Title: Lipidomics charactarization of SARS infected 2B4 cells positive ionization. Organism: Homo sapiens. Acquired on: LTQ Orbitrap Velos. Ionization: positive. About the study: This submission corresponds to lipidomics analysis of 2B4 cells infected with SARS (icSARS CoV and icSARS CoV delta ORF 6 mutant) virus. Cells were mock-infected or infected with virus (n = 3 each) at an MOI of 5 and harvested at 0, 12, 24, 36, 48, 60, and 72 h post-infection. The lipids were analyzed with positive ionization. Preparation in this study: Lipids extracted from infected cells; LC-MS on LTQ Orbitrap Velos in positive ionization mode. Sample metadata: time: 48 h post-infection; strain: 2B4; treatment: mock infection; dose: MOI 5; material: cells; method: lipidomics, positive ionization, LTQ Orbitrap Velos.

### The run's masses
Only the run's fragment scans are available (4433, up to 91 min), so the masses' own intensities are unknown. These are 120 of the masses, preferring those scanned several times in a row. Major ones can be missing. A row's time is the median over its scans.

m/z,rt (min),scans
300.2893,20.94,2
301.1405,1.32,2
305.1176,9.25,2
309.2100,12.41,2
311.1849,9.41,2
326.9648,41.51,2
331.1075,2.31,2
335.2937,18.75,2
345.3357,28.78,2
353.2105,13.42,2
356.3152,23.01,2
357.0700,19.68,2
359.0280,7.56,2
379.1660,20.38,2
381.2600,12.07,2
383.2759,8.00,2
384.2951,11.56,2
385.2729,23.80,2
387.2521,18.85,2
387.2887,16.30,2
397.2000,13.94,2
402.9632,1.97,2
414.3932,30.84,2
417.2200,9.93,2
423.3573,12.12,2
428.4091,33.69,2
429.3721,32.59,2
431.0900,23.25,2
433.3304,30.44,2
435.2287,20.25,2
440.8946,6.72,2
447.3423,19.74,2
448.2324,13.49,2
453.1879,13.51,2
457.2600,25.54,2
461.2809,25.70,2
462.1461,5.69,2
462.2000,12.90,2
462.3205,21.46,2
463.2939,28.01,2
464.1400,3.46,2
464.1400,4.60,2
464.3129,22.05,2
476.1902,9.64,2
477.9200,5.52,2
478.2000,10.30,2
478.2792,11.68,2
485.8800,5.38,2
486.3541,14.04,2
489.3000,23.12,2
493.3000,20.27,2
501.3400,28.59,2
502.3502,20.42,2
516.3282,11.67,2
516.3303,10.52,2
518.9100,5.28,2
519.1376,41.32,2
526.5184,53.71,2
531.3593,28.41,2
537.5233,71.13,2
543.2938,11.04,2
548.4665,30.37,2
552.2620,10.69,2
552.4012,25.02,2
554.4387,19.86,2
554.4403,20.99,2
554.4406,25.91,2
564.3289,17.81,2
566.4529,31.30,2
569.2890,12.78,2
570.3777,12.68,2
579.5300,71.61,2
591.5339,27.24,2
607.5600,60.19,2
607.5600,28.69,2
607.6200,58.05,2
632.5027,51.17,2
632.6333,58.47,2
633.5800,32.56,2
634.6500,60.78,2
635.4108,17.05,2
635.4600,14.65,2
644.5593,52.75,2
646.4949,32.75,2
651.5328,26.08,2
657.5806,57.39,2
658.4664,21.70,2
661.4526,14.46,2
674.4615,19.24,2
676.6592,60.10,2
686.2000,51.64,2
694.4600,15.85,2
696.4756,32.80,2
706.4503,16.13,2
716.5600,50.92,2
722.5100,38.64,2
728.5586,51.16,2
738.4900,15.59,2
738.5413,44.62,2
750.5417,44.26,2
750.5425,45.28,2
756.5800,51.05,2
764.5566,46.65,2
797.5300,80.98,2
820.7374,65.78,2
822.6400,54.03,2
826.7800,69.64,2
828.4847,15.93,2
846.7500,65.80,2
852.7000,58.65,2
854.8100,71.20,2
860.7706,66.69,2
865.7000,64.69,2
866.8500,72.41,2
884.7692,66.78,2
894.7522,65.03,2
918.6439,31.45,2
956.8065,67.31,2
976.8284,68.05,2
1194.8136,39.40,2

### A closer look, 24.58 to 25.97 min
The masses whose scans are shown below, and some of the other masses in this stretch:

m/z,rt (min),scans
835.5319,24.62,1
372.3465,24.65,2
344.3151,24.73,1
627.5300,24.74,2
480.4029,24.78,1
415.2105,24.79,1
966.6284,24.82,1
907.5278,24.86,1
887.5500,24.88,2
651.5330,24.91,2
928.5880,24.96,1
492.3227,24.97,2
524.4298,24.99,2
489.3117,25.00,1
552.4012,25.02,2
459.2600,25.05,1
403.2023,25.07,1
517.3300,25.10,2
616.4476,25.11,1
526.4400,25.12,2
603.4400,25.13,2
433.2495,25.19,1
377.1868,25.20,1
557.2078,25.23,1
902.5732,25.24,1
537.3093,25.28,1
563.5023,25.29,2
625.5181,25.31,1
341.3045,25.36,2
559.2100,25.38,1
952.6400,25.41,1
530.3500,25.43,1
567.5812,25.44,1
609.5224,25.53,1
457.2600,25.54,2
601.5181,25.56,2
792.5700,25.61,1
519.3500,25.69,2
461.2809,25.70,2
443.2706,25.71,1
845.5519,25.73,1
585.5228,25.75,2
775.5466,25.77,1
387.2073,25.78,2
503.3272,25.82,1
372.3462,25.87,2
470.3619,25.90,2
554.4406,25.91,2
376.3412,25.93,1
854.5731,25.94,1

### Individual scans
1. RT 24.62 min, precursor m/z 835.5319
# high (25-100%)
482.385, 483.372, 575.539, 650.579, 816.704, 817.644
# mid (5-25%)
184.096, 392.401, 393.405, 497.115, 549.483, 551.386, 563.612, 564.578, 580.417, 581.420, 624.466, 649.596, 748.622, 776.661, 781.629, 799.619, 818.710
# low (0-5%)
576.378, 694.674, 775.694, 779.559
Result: Tentative composition C43H80O13P+. This scan alone may not settle the call.

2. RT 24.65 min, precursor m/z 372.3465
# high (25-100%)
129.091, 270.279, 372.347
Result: Ion formula C22H46NO3+; adduct and structure open. This scan alone may not settle the call.
Peak formulas, by exact mass:
- 129.091 C7H13O2+
- 270.279 C17H36NO+
- 372.347 C22H46NO3+ precursor

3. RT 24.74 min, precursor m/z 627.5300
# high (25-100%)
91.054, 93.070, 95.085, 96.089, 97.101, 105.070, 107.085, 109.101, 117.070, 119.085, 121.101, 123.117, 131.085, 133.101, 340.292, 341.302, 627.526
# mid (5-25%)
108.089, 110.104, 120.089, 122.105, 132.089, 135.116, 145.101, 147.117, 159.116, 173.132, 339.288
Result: Fragments with one fitting formula: 173.132 C13H17+, 159.116 C12H15+, 147.117 C11H15+, 145.101 C11H13+, 135.116 C10H15+, 133.101 C10H13+, 131.085 C10H11+, 123.117 C9H15+, 121.101 C9H13+, 119.085 C9H11+, 117.070 C9H9+, 109.101 C8H13+, 107.085 C8H11+, 105.070 C8H9+, 97.101 C7H13+, 95.085 C7H11+, 93.070 C7H9+, 91.054 C7H7+.

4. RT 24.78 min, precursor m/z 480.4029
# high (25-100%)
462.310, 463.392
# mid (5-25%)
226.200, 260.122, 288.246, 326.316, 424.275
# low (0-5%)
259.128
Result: Tentative composition C29H54NO4+. This scan alone may not settle the call. Some main peaks are unassigned, so the spectrum may be mixed.

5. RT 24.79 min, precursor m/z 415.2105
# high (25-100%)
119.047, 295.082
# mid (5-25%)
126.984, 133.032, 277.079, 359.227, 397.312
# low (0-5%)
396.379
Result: Tentative composition C24H31O6+. Some main peaks are unassigned, so the spectrum may be mixed.

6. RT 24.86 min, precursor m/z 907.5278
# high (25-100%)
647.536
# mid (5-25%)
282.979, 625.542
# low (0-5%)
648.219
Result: Tentative composition C49H80O13P+. This scan alone may not settle the call.

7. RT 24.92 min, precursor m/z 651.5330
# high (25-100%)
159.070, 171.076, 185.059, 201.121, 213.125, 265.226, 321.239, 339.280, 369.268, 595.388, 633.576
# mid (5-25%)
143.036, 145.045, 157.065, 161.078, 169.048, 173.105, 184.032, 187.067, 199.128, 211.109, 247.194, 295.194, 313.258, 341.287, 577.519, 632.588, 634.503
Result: Ion formula C43H71O4+; adduct and structure open. This scan alone may not settle the call. Some main peaks are unassigned, so the spectrum may be mixed.

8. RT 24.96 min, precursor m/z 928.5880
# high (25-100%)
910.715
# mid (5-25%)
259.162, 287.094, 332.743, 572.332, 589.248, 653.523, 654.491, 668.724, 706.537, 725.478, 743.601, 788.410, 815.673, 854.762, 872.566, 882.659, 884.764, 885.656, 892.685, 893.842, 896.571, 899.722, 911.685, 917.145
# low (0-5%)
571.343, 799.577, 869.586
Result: Tentative composition C49H87NO13P+. This scan alone may not settle the call.

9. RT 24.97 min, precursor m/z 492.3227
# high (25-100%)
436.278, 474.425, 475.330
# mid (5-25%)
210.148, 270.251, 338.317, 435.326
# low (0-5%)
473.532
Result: Tentative composition C28H47NO4P+. Another ion of the same compound would help confirm this. Some main peaks are unassigned, so the spectrum may be mixed.

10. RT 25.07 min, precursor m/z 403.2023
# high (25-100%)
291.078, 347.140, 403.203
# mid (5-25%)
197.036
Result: Tentative composition C23H32O4P+.
Peak formulas, by exact mass:
- 197.036 C9H10O3P+
- 291.078 C15H16O4P+
- 347.140 C19H24O4P+
- 403.203 C23H32O4P+ precursor
Ranked candidates for C23H31O4P [M+H]+:
- 31% Cc1cc2c(c(C(C)(C)C)c1)OP(=O)(O)Oc1c(cc(C)cc1C(C)(C)C)C2
- 69% other

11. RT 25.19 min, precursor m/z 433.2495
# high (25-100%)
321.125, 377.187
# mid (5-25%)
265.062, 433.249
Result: C25H38O4P+; most likely C25H37O4P as [M+H]+. No structure assigned.
Peak formulas, by exact mass:
- 265.062 C13H14O4P+
- 321.125 C17H22O4P+
- 377.187 C21H30O4P+
- 433.249 C25H38O4P+ precursor

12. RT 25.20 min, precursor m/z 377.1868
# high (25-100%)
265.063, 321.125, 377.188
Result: Tentative composition C21H30O4P+. Class: Organic phosphoric acids and derivatives.
Peak formulas, by exact mass:
- 265.063 C13H14O4P+
- 321.125 C17H22O4P+
- 377.188 C21H30O4P+ precursor
Ranked candidates for C21H29O4P [M+H]+:
- 21% bis(4-tert-butylphenyl) methyl phosphate, COP(=O)(Oc1ccc(C(C)(C)C)cc1)Oc1ccc(C(C)(C)C)cc1
- 4% bis(2-tert-butylphenyl) methyl phosphate, COP(=O)(Oc1ccccc1C(C)(C)C)Oc1ccccc1C(C)(C)C
- 75% other

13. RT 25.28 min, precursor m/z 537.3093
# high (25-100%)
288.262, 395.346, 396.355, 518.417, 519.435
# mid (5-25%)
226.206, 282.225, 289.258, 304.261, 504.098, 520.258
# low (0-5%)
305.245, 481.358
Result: Tentative composition C31H47NaO4P+. Another ion of the same compound would help confirm this. Some main peaks are unassigned, so the spectrum may be mixed.

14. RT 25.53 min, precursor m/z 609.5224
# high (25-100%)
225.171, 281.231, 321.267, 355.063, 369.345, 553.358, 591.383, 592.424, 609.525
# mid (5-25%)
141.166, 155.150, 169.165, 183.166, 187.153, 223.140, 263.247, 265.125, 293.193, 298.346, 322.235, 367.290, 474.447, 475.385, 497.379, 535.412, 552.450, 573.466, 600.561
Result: Tentative composition C41H69O3+. Another ion of the same compound would help confirm this. Some main peaks are unassigned, so the spectrum may be mixed.

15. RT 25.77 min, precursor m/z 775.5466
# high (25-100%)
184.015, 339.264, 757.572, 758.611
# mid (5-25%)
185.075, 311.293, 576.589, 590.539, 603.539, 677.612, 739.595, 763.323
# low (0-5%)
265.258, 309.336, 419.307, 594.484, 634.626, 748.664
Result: Tentative composition C42H80O10P+. Some main peaks are unassigned, so the spectrum may be mixed.

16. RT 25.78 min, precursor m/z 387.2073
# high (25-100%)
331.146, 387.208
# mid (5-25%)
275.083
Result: C24H32ClO2+; most likely C24H31ClO2 as [M+H]+. No structure assigned. This scan alone may not settle the call.
Peak formulas, by exact mass:
- 275.083 C16H16ClO2+
- 331.146 C20H24ClO2+
- 387.208 C24H32ClO2+ precursor
Ranked candidates for C24H31ClO2 [M+H]+:
- 31% CC(C)(C)C1=CC(=C2C=C(C(C)(C)C)C(=O)C(C(C)(C)C)=C2)C=C(Cl)C1=O
- 69% other

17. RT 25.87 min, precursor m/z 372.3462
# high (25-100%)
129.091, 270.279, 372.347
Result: Ion formula C22H46NO3+; adduct and structure open. This scan alone may not settle the call.
Peak formulas, by exact mass:
- 129.091 C7H13O2+
- 270.279 C17H36NO+
- 372.347 C22H46NO3+ precursor

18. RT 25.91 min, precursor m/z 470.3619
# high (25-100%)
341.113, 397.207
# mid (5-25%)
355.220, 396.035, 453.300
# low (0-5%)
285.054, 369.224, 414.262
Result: Ion formula C30H48NO3+; adduct and structure open. This scan alone may not settle the call. Some main peaks are unassigned, so the spectrum may be mixed.

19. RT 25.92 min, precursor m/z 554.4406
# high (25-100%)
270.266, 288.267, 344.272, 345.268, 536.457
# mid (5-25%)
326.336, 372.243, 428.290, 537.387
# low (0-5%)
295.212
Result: Tentative composition C32H60NO6+. This scan alone may not settle the call. Some main peaks are unassigned, so the spectrum may be mixed.

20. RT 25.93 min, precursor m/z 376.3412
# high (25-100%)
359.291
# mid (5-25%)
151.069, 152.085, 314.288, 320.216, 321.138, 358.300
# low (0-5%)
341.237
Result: Tentative composition C21H46NO4+. This scan alone may not settle the call. Some main peaks are unassigned, so the spectrum may be mixed.

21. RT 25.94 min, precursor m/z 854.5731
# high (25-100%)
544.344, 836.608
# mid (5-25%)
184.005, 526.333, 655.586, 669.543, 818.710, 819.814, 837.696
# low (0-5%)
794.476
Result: Tentative composition C43H85NO13P+. This scan alone may not settle the call.

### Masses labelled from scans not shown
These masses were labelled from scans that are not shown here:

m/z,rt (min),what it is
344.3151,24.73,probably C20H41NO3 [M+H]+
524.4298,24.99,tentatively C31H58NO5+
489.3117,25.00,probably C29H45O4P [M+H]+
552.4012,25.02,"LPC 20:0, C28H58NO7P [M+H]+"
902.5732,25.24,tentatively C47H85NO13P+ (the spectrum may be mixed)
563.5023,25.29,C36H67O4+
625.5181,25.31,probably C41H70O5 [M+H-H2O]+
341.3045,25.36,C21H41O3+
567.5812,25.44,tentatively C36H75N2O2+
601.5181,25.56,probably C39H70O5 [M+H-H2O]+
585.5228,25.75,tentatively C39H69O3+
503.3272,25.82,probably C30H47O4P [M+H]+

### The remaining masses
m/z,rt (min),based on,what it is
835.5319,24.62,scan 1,tentatively C43H80O13P+
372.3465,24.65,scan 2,probably C22H46NO3+
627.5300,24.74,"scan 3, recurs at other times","unknown (perhaps background, or a peak's tail)"
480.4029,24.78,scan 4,tentatively C29H54NO4+ (the spectrum may be mixed)
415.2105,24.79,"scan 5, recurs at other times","tentatively C24H31O6+ (the spectrum may be mixed) (perhaps background, or a peak's tail)"
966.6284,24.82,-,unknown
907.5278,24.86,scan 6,tentatively C49H80O13P+
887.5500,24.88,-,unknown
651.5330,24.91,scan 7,probably C43H71O4+ (the spectrum may be mixed)
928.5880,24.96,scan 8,tentatively C49H87NO13P+
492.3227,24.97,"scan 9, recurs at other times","tentatively C28H47NO4P+ (the spectrum may be mixed) (perhaps background, or a peak's tail)"
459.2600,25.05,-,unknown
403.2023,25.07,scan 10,tentatively C23H32O4P+
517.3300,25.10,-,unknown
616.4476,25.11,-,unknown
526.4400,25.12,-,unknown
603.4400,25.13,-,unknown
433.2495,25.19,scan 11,probably C25H37O4P [M+H]+
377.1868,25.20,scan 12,tentatively C21H30O4P+
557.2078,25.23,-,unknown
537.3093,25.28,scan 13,tentatively C31H47NaO4P+ (the spectrum may be mixed)
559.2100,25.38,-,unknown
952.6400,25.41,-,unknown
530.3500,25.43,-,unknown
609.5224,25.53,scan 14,tentatively C41H69O3+ (the spectrum may be mixed)
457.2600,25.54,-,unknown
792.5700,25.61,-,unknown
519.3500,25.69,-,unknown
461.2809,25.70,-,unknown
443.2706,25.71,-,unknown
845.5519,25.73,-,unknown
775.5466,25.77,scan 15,tentatively C42H80O10P+ (the spectrum may be mixed)
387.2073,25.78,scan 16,probably C24H31ClO2 [M+H]+
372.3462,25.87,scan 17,probably C22H46NO3+
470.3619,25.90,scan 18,probably C30H48NO3+ (the spectrum may be mixed)
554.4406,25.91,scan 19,tentatively C32H60NO6+ (the spectrum may be mixed)
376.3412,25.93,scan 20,tentatively C21H46NO4+ (the spectrum may be mixed)
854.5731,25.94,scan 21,tentatively C43H85NO13P+